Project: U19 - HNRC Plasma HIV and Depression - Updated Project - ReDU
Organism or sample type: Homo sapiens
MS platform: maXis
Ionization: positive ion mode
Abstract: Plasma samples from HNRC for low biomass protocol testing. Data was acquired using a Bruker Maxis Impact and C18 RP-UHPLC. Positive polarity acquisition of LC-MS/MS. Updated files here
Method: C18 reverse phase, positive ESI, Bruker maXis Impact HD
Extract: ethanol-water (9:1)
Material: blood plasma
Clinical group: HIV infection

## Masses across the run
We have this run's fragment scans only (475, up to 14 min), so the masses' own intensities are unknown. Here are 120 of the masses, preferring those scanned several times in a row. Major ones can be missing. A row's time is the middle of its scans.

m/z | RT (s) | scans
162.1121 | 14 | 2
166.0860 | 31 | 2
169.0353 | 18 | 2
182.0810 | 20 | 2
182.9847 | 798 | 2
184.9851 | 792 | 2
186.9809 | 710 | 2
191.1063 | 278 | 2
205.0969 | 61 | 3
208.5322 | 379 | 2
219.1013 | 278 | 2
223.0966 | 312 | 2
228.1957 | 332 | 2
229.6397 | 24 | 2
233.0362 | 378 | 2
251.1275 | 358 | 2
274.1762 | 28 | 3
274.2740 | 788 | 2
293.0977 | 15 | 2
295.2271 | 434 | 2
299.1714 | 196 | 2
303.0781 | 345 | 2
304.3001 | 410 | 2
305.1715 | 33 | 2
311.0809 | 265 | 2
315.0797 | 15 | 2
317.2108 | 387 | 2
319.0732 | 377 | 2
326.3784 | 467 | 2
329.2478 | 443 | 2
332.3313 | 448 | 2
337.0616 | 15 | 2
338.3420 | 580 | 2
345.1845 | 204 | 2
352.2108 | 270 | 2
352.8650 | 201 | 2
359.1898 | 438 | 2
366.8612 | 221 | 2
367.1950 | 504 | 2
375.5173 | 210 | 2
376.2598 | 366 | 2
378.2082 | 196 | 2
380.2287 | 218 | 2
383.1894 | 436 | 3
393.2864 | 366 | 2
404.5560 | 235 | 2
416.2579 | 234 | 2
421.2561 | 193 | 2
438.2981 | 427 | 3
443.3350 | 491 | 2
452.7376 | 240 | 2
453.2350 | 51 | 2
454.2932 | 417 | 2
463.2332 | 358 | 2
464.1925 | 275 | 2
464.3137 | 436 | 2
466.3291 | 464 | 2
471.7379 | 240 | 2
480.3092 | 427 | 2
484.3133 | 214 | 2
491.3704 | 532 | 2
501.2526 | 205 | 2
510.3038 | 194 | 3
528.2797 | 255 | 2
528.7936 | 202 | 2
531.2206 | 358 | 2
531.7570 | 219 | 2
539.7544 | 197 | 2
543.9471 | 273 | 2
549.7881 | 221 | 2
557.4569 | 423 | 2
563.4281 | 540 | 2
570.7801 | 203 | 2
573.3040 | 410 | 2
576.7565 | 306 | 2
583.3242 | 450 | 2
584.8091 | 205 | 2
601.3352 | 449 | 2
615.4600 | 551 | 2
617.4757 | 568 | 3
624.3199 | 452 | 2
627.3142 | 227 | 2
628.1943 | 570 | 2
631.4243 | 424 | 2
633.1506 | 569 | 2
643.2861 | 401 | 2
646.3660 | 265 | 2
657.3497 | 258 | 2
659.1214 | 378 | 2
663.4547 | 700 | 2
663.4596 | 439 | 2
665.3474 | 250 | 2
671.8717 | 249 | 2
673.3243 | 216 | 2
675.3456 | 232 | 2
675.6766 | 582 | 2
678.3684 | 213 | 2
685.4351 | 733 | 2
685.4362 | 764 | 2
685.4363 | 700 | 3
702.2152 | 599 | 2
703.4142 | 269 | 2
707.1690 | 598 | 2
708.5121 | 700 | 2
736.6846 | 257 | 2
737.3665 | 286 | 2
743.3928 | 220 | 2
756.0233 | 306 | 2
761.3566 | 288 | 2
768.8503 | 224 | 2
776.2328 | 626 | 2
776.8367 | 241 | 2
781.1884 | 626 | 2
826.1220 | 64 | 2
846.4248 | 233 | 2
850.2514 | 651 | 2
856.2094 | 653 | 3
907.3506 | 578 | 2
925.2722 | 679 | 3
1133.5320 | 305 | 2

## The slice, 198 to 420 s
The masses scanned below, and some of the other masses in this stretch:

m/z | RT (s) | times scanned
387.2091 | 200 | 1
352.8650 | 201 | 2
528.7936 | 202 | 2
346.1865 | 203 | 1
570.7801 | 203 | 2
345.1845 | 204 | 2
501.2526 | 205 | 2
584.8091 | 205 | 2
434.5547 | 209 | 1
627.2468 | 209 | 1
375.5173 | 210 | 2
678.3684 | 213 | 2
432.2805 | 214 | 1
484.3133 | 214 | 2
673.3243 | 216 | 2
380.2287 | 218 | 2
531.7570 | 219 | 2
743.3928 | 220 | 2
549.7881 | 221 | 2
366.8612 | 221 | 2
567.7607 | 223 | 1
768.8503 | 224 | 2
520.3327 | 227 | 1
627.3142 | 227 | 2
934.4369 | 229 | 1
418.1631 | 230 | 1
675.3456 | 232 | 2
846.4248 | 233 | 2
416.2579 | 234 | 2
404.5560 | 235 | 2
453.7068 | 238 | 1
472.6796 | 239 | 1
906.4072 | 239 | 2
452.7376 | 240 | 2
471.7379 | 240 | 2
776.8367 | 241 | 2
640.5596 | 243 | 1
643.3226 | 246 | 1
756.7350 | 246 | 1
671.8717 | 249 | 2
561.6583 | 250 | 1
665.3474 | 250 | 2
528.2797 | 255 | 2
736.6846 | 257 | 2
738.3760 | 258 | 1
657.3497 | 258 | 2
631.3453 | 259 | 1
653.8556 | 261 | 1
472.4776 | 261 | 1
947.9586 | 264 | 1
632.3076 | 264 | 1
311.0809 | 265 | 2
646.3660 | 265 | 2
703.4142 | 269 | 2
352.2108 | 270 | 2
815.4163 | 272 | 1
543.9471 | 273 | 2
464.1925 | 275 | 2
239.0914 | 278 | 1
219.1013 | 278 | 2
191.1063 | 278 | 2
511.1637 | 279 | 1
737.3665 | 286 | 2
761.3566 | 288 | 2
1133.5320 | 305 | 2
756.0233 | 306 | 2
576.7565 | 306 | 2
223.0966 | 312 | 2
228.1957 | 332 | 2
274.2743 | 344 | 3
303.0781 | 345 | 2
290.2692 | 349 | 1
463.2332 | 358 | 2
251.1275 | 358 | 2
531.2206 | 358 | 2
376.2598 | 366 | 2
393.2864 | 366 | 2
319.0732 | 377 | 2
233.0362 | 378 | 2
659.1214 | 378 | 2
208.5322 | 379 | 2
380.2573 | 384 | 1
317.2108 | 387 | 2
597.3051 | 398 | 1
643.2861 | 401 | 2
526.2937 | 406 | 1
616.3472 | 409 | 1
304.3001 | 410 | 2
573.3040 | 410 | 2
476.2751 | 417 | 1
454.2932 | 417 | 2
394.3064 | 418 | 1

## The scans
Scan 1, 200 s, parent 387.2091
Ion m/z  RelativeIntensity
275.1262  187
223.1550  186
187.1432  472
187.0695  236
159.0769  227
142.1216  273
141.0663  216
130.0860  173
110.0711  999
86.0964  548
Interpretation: By mass alone: 130.0860 C6H12NO2+, 110.0711 C5H8N3+, 86.0964 C5H12N+. Often a marker: 110.0711 (histidine immonium), 86.0964 (leucine or isoleucine immonium); isomers are possible. No formula scored well. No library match.

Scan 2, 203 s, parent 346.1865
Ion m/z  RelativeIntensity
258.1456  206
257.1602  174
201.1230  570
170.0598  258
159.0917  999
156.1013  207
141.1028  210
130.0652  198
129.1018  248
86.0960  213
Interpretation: By mass alone: 159.0917 C10H11N2+, 141.1028 C7H13N2O+, 130.0652 C9H8N+, 86.0960 C5H12N+. Often a marker: 159.0917 (tryptophan immonium), 130.0652 (indole methylene), 86.0960 (leucine or isoleucine immonium); isomers are possible. No formula scored well. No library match.

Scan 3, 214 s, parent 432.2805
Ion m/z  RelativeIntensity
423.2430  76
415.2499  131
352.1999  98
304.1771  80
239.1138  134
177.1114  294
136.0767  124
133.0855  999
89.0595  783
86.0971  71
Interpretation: [M+NH4]+ of C18H38O10, probably Nonaethylene glycol, OCCOCCOCCOCCOCCOCCOCCOCCOCCO.
Peak assignments:
- 177.1114 C8H17O4+ (piece *CCOCCOCCOCCO)
- 133.0855 C6H13O3+ (piece *CCOCCOCCO)
- 89.0595 C4H9O2+ (piece *CCOCCO)
Structure candidates for C18H38O10 [M+NH4]+, most likely first:
- Nonaethylene glycol, OCCOCCOCCOCCOCCOCCOCCOCCOCCO (0.83)
- not listed (0.17)

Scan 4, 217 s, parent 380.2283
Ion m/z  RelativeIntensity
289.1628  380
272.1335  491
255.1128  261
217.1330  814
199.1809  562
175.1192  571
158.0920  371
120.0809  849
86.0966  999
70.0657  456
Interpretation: By mass alone: 158.0920 C6H12N3O2+, 120.0809 C8H10N+, 86.0966 C5H12N+, 70.0657 C4H8N+. Often a marker: 120.0809 (phenylalanine immonium), 86.0966 (leucine or isoleucine immonium), 70.0657 (proline immonium); isomers are possible. No formula scored well. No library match.

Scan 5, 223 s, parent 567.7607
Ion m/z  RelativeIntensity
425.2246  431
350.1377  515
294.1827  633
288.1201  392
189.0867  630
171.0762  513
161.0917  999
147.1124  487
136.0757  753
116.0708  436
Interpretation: By mass alone: 171.0762 C7H11N2O3+, 161.0917 C6H13N2O3+, 147.1124 C6H15N2O2+, 136.0757 C8H10NO+, 116.0708 C5H10NO2+. Often a marker: 136.0757 (tyrosine immonium); isomers are possible. No formula scored well. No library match.

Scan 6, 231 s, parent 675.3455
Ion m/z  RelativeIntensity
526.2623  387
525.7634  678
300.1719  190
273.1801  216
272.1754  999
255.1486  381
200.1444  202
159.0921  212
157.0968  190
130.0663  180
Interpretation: By mass alone: 159.0921 C10H11N2+, 157.0968 C7H13N2O2+. Often a marker: 159.0921 (tryptophan immonium); isomers are possible. No formula scored well. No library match.

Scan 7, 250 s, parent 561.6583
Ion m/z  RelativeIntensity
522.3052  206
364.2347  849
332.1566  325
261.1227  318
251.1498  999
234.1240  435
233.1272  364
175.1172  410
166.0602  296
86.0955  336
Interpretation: By mass alone: 166.0602 C7H8N3O2+. No formula scored well. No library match.

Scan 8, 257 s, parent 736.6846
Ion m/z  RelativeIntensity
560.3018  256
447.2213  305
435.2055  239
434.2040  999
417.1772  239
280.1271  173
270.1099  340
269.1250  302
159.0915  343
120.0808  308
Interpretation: By mass alone: 159.0915 C10H11N2+, 120.0808 C8H10N+. Often a marker: 159.0915 (tryptophan immonium), 120.0808 (phenylalanine immonium); isomers are possible. No formula scored well. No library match.

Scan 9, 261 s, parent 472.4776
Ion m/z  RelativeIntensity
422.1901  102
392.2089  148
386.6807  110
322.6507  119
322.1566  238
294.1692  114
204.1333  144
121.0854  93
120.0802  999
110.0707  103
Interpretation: By mass alone: 120.0802 C8H10N+, 110.0707 C5H8N3+. Often a marker: 120.0802 (phenylalanine immonium); isomers are possible. No formula scored well. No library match.

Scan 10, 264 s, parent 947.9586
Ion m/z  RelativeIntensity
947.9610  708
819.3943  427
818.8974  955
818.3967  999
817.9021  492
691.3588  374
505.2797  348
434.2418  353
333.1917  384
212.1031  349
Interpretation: No formula scored well. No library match.

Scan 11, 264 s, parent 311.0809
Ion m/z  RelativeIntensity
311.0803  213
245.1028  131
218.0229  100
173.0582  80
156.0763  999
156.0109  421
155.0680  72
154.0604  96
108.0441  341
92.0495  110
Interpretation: [M+H]+ of C12H14N4O4S, probably Sulfadimethoxine, COc1cc(NS(=O)(=O)c2ccc(N)cc2)nc(OC)n1. Likely class: Benzene and substituted derivatives.
Peak assignments:
- 311.0803 C12H15N4O4S+ precursor
- 245.1028 C12H13N4O2+ loss of H2O2S
- 218.0229 C6H8N3O4S+ (piece *S(=O)(=O)Nc1cc(OC)nc(OC)n1)
- 156.0763 C6H10N3O2+ (piece *Nc1cc(OC)nc(OC)n1)
- 156.0109 C6H6NO2S+ (piece *S(=O)(=O)c1ccc(N)cc1)
- 154.0604 C6H8N3O2+ (piece *Nc1cc(OC)nc(OC)n1)
- 108.0441 C6H6NO+
- 92.0495 C6H6N+ (piece *c1ccc(N)cc1)
Structure candidates for C12H14N4O4S [M+H]+, most likely first:
- Sulfadimethoxine, COc1cc(NS(=O)(=O)c2ccc(N)cc2)nc(OC)n1 (0.79)
- sulphamoprine, COc1cc(OC)nc(NS(=O)(=O)c2ccc(N)cc2)n1 (0.09)
- Sulfadoxine, COc1ncnc(NS(=O)(=O)c2ccc(N)cc2)c1OC (0.05)
- not listed (0.07)

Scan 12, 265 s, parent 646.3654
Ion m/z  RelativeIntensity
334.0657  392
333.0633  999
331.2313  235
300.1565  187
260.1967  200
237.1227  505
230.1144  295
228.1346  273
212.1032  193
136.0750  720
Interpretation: No formula scored well. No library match.

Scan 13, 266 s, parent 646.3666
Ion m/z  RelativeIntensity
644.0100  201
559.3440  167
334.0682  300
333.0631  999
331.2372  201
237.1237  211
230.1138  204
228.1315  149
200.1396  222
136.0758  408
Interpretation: By mass alone: 136.0758 C8H10NO+. Often a marker: 136.0758 (tyrosine immonium); isomers are possible. No formula scored well. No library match.

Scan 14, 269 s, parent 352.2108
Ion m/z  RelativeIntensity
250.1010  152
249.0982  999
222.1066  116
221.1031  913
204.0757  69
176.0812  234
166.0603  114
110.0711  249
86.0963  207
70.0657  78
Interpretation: By mass alone: 110.0711 C5H8N3+, 86.0963 C5H12N+, 70.0657 C4H8N+. Often a marker: 110.0711 (histidine immonium), 86.0963 (leucine or isoleucine immonium); isomers are possible. No formula scored well. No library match.

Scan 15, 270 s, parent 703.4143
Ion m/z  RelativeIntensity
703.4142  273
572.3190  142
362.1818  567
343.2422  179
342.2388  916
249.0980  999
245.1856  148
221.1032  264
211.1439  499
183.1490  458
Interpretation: Ion C34H55N8O8+, likely [M+H]+ of C34H54N8O8; structure open. Likely class: Polypeptides.
Peak assignments:
- 703.4142 C34H55N8O8+ precursor
- 249.0980 C11H13N4O3+
- 245.1856 C12H25N2O3+
- 221.1032 C10H13N4O2+
- 211.1439 C11H19N2O2+
- 183.1490 C10H19N2O+

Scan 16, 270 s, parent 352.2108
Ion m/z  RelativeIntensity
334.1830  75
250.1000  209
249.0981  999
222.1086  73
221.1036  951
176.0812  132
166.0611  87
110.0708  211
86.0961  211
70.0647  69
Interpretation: By mass alone: 110.0708 C5H8N3+, 86.0961 C5H12N+, 70.0647 C4H8N+. Often a marker: 110.0708 (histidine immonium), 86.0961 (leucine or isoleucine immonium); isomers are possible. No formula scored well. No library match.

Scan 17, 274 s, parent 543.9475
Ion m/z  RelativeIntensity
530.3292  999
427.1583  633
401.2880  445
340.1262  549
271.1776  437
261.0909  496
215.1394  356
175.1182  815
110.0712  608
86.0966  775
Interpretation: By mass alone: 110.0712 C5H8N3+, 86.0966 C5H12N+. Often a marker: 110.0712 (histidine immonium), 86.0966 (leucine or isoleucine immonium); isomers are possible. No formula scored well. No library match.

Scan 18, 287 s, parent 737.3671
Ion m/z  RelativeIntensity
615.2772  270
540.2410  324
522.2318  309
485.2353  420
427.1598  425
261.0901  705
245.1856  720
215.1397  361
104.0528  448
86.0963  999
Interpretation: By mass alone: 86.0963 C5H12N+. Often a marker: 86.0963 (leucine or isoleucine immonium); isomers are possible. No formula scored well. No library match.

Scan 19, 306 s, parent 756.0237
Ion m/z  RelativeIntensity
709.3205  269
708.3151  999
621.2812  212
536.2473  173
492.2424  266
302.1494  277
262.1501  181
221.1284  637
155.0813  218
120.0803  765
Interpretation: By mass alone: 155.0813 C7H11N2O2+, 120.0803 C8H10N+. Often a marker: 120.0803 (phenylalanine immonium); isomers are possible. No formula scored well. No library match.

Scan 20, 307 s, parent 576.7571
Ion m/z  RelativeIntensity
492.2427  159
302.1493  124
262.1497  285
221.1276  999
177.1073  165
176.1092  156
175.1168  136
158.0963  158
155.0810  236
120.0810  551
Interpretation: By mass alone: 158.0963 C11H12N+, 120.0810 C8H10N+. Often a marker: 120.0810 (phenylalanine immonium); isomers are possible. No formula scored well. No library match.

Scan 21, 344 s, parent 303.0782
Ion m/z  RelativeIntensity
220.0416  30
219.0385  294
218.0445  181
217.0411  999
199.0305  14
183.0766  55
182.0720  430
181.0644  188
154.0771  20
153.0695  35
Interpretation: Tentative composition C17H16ClO3+.
Peak assignments:
- 217.0411 C13H10ClO+ loss of C4H6O2
- 182.0720 C13H10O+•
- 181.0644 C13H9O+

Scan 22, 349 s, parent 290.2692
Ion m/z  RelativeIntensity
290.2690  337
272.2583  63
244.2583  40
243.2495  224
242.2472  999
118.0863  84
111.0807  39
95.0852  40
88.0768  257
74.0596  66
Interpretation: Tentative composition C16H36NO3+.
Peak assignments:
- 290.2690 C16H36NO3+ precursor
- 272.2583 C16H34NO2+ loss of H2O
- 242.2472 C15H32NO+ loss of CH4O2
- 118.0863 C5H12NO2+
- 95.0852 C7H11+
- 74.0596 C3H8NO+
Structure candidates for C16H36NO3 [M]+, most likely first:
- dodecyl-hydroxy-bis(2-hydroxyethyl)azanium, CCCCCCCCCCCC[N+](O)(CCO)CCO (0.43)
- not listed (0.57)

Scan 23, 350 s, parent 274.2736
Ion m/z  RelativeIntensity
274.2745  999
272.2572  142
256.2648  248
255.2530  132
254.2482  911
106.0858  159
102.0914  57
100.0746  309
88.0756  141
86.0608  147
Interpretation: Ion formula C16H36NO2+; adduct and structure open.

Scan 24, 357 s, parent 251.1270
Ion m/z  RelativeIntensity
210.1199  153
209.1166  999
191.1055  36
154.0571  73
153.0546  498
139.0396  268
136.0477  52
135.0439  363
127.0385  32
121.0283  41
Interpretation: Ion C14H19O4+, likely [M+H]+ of C14H18O4; structure open.
Peak assignments:
- 209.1166 C12H17O3+ loss of C2H2O
- 153.0546 C8H9O3+ loss of C6H10O
- 139.0396 C7H7O3+
- 135.0439 C8H7O2+
- 121.0283 C7H5O2+

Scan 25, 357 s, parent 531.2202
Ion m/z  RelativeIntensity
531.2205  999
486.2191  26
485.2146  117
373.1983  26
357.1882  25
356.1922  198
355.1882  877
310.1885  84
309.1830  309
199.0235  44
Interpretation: Ion C26H36NaO10+, likely [M+Na]+ of C26H36O10; structure open.
Peak assignments:
- 531.2205 C26H36NaO10+ precursor
- 485.2146 C25H34NaO8+ loss of CH2O2
- 355.1882 C20H28NaO4+
- 309.1830 C19H26NaO2+
- 199.0235 C8H7O6+

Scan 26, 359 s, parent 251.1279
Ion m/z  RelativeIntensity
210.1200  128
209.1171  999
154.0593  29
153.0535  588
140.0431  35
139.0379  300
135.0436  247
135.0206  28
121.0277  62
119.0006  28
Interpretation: Tentative composition C14H19O4+. This spectrum alone may not be enough to confirm it.
Peak assignments:
- 209.1171 C12H17O3+ loss of C2H2O
- 153.0535 C8H9O3+ loss of C6H10O
- 139.0379 C7H7O3+
- 135.0436 C8H7O2+
- 121.0277 C7H5O2+

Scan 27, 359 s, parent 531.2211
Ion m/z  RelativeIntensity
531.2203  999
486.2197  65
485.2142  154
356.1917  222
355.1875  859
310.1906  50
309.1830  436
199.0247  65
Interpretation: Ion C26H36NaO10+, likely [M+Na]+ of C26H36O10; structure open.
Peak assignments:
- 531.2203 C26H36NaO10+ precursor
- 485.2142 C25H34NaO8+ loss of CH2O2
- 355.1875 C20H28NaO4+
- 309.1830 C19H26NaO2+

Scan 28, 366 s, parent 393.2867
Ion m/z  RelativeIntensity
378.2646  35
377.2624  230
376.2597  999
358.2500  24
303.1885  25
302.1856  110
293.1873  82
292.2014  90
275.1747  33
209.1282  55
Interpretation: [M+NH4]+ of C21H33N3O3; best candidate, uncertain: CC(C)(C)C(=O)Nc1cc(NC(=O)C(C)(C)C)cc(NC(=O)C(C)(C)C)c1. Likely class: Benzene and substituted derivatives.
Peak assignments:
- 376.2597 C21H34N3O3+ loss of NH3
- 292.2014 C16H26N3O2+
- 209.1282 C11H17N2O2+
Structure candidates for C21H33N3O3 [M+NH4]+, most likely first:
- CC(C)(C)C(=O)Nc1cc(NC(=O)C(C)(C)C)cc(NC(=O)C(C)(C)C)c1 (0.67)
- N-[3,5-bis(2-methylbutanoylamino)phenyl]-2-methylbutanamide, CCC(C)C(=O)Nc1cc(NC(=O)C(C)CC)cc(NC(=O)C(C)CC)c1 (0.05)
- not listed (0.28)

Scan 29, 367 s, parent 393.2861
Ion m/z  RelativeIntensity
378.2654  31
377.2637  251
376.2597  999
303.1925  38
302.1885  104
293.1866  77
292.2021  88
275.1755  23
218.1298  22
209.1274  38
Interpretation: [M+NH4]+ of C21H33N3O3; best candidate, uncertain: CC(C)(C)C(=O)Nc1cc(NC(=O)C(C)(C)C)cc(NC(=O)C(C)(C)C)c1. Likely class: Benzene and substituted derivatives.
Peak assignments:
- 376.2597 C21H34N3O3+ loss of NH3
- 302.1885 C19H26O3+•
- 293.1866 C16H25N2O3+
- 292.2021 C16H26N3O2+
Structure candidates for C21H33N3O3 [M+NH4]+, most likely first:
- CC(C)(C)C(=O)Nc1cc(NC(=O)C(C)(C)C)cc(NC(=O)C(C)(C)C)c1 (0.67)
- N-[3,5-bis(2-methylbutanoylamino)phenyl]-2-methylbutanamide, CCC(C)C(=O)Nc1cc(NC(=O)C(C)CC)cc(NC(=O)C(C)CC)c1 (0.05)
- not listed (0.28)

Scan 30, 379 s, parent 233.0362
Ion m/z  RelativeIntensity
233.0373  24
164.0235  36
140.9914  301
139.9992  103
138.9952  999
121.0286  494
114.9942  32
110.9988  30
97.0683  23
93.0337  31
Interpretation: Ion C13H10ClO2+, likely [M+H]+ of C13H9ClO2; structure open. This spectrum alone may not be enough to confirm it.
Peak assignments:
- 233.0373 C13H10ClO2+ precursor
- 138.9952 C7H4ClO+ loss of C6H6O
- 121.0286 C7H5O2+

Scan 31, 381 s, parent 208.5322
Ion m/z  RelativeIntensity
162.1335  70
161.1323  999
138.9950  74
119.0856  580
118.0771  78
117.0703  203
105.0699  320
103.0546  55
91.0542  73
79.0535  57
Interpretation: No formula scored well. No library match.

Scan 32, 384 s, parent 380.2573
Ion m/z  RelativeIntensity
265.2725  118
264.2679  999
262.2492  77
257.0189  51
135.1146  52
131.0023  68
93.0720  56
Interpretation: Tentative composition C18H39NO5P+. A better scan would help confirm this.

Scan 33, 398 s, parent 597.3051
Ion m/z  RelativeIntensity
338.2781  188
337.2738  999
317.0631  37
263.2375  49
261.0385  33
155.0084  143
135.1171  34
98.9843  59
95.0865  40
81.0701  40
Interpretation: A weak lead: LPI 18:2, C27H49O12P, [M+H]+.
Peak assignments:
- 337.2738 C21H37O3+
- 263.2375 C18H31O+
- 98.9843 H4O4P+

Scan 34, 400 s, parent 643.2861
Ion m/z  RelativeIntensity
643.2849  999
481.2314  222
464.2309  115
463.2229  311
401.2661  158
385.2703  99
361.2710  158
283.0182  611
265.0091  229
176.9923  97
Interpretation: A weak lead: LPI 20:4, C29H49O12P, [M+Na]+.
Peak assignments:
- 643.2849 C29H49NaO12P+ precursor
- 481.2314 C23H39NaO7P+
- 464.2309 C23H38NaO6P+•
- 463.2229 C23H37NaO6P+
- 361.2710 C21H38NaO3+
- 283.0182 C6H13NaO9P+
- 265.0091 C6H11NaO8P+
- 176.9923 C3H7NaO5P+

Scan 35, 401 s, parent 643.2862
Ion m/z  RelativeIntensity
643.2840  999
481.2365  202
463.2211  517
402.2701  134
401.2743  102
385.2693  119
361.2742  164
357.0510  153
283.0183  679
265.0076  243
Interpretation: A weak lead: LPI 20:4, C29H49O12P, [M+Na]+.
Peak assignments:
- 643.2840 C29H49NaO12P+ precursor
- 481.2365 C25H38O7P+
- 463.2211 C23H37NaO6P+
- 361.2742 C23H37O3+
- 283.0183 C6H13NaO9P+
- 265.0076 C6H11NaO8P+

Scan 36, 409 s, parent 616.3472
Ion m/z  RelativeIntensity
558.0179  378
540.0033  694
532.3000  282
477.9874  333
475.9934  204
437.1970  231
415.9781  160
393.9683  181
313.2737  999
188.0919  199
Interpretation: Ion C27H55NO12P+, likely [M+H]+ of C27H54NO12P; structure open. Some main peaks are unassigned, so the spectrum may be mixed.

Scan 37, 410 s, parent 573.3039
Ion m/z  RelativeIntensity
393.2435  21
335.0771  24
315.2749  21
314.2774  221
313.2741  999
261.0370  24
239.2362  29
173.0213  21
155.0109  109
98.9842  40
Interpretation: Probably LPI 16:0, C25H49O12P, as [M+H]+.
Peak assignments:
- 313.2741 C19H37O3+
- 155.0109 C3H8O5P+
- 98.9842 H4O4P+

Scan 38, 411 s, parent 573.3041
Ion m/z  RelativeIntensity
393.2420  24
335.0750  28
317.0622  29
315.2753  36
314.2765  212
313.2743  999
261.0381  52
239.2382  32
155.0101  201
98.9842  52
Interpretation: Probably LPI 16:0, C25H49O12P, as [M+H]+.
Peak assignments:
- 313.2743 C19H37O3+
- 261.0381 C13H9O6+
- 155.0101 C3H8O5P+
- 98.9842 H4O4P+

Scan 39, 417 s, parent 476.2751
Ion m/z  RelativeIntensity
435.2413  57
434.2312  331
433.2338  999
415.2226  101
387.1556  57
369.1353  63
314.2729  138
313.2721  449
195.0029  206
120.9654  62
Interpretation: A weak lead: LPE 16:0, C21H44NO7P, [M+Na]+.
Peak assignments:
- 433.2338 C19H39NaO7P+ loss of C2H5N
- 415.2226 C19H37NaO6P+ loss of C2H7NO
- 313.2721 C19H37O3+
- 195.0029 C3H9NaO6P+

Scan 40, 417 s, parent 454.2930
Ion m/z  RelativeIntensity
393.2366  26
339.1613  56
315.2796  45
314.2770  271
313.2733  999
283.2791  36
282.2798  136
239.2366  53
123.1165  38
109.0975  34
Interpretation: Comes out with scan 39, and the two masses fit one molecule, C21H44NO7P, as [M+Na]+ there and [M+H]+ here. Fragments are those of a lysophosphatidylethanolamine. Mass fits LPE 16:0, C21H44NO7P, as [M+H]+.
Peak assignments:
- 313.2733 C19H37O3+
- 282.2798 C18H36NO+
- 239.2366 C16H31O+

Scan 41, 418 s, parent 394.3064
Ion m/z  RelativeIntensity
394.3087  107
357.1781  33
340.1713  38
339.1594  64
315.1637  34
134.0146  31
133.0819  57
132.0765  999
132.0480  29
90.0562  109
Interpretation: Candidate ion formulas, none certain: C22H40N3O3+ 0.17. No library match.

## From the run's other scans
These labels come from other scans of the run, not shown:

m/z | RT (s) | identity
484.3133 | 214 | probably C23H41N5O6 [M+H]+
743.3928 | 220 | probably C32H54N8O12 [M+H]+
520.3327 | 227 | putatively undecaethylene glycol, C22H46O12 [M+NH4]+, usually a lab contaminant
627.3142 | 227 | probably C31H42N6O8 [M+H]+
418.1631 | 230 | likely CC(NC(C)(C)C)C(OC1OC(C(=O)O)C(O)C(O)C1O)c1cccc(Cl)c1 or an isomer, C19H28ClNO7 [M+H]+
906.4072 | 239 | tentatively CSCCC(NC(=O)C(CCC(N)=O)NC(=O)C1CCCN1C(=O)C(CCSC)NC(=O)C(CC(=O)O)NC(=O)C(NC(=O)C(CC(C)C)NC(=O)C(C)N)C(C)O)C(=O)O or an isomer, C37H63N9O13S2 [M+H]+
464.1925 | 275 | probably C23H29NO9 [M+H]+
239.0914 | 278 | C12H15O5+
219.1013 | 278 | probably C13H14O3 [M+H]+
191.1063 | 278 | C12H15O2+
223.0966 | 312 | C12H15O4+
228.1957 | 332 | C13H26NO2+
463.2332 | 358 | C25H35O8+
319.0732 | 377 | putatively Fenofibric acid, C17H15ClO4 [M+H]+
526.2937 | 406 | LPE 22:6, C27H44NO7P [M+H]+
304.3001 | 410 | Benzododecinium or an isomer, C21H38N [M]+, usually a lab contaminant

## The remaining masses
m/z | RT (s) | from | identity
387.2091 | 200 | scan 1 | unlabelled
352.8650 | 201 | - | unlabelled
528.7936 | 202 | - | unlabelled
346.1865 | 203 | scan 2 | unlabelled
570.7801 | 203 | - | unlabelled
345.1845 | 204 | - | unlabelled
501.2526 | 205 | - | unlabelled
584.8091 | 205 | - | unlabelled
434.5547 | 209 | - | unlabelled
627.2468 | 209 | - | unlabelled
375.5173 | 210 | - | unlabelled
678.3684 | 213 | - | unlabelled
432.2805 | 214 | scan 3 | likely Nonaethylene glycol, C18H38O10 [M+NH4]+, usually a lab contaminant
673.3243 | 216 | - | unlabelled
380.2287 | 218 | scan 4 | unlabelled
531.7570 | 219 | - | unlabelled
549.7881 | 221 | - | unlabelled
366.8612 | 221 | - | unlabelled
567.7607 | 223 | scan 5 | unlabelled
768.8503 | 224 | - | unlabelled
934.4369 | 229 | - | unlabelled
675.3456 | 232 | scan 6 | unlabelled
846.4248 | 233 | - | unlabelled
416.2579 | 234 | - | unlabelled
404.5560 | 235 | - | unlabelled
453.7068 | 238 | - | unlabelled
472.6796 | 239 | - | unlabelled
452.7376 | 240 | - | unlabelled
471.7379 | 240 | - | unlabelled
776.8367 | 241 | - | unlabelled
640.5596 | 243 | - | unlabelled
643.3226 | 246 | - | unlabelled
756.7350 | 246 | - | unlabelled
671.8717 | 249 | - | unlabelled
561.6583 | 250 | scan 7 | unlabelled
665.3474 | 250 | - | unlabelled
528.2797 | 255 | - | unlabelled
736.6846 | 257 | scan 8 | unlabelled
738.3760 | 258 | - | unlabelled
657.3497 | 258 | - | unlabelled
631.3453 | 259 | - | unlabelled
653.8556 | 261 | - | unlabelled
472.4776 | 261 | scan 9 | unlabelled
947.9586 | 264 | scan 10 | unlabelled
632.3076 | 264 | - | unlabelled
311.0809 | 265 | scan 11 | likely Sulfadimethoxine, C12H14N4O4S [M+H]+, often an added standard
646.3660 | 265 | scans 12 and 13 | unlabelled
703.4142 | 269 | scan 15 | probably C34H54N8O8 [M+H]+
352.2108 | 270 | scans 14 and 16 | unlabelled
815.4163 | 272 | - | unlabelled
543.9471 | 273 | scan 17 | unlabelled
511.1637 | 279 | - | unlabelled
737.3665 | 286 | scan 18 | unlabelled
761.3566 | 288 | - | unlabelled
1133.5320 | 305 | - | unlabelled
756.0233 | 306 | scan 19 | unlabelled
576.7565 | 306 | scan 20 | unlabelled
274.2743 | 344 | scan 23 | probably C16H36NO2+
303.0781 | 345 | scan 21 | tentatively C17H16ClO3+
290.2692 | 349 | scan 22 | tentatively C16H36NO3+
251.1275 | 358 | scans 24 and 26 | probably C14H18O4 [M+H]+
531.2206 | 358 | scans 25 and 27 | probably C26H36O10 [M+Na]+
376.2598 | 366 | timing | probably [M+H]+ of the molecule that gives 393.2864 (C21H33N3O3), usually a lab contaminant
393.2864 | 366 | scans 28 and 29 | tentatively CC(C)(C)C(=O)Nc1cc(NC(=O)C(C)(C)C)cc(NC(=O)C(C)(C)C)c1, C21H33N3O3 [M+NH4]+, usually a lab contaminant
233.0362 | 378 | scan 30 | probably C13H9ClO2 [M+H]+
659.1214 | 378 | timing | probably [2M+Na]+ of the molecule that gives 319.0732 (putatively Fenofibric acid)
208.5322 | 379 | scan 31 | unlabelled
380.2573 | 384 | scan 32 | tentatively C18H39NO5P+
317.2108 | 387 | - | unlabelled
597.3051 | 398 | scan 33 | tentatively LPI 18:2, C27H49O12P [M+H]+
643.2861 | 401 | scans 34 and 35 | tentatively LPI 20:4, C29H49O12P [M+Na]+
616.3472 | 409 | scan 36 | probably C27H54NO12P [M+H]+ (the spectrum may be mixed)
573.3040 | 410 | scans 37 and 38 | likely LPI 16:0, C25H49O12P [M+H]+
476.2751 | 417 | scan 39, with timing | probably [M+Na]+ of the molecule that gives 454.2932 (LPE 16:0)
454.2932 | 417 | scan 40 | LPE 16:0, C21H44NO7P [M+H]+
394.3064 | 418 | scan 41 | unlabelled

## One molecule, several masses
- At 366 s, 2 masses probably come from one molecule, tentatively CC(C)(C)C(=O)Nc1cc(NC(=O)C(C)(C)C)cc(NC(=O)C(C)(C)C)c1 (C21H33N3O3), usually a lab contaminant: 393.2864 [M+NH4]+ and 376.2598 [M+H]+.
- At 377 s, 2 masses probably come from one molecule, putatively Fenofibric acid (C17H15ClO4): 319.0732 [M+H]+ and 659.1214 [2M+Na]+.
- At 417 s, 2 masses probably come from one molecule, LPE 16:0 (C21H44NO7P): 454.2932 [M+H]+ and 476.2751 [M+Na]+.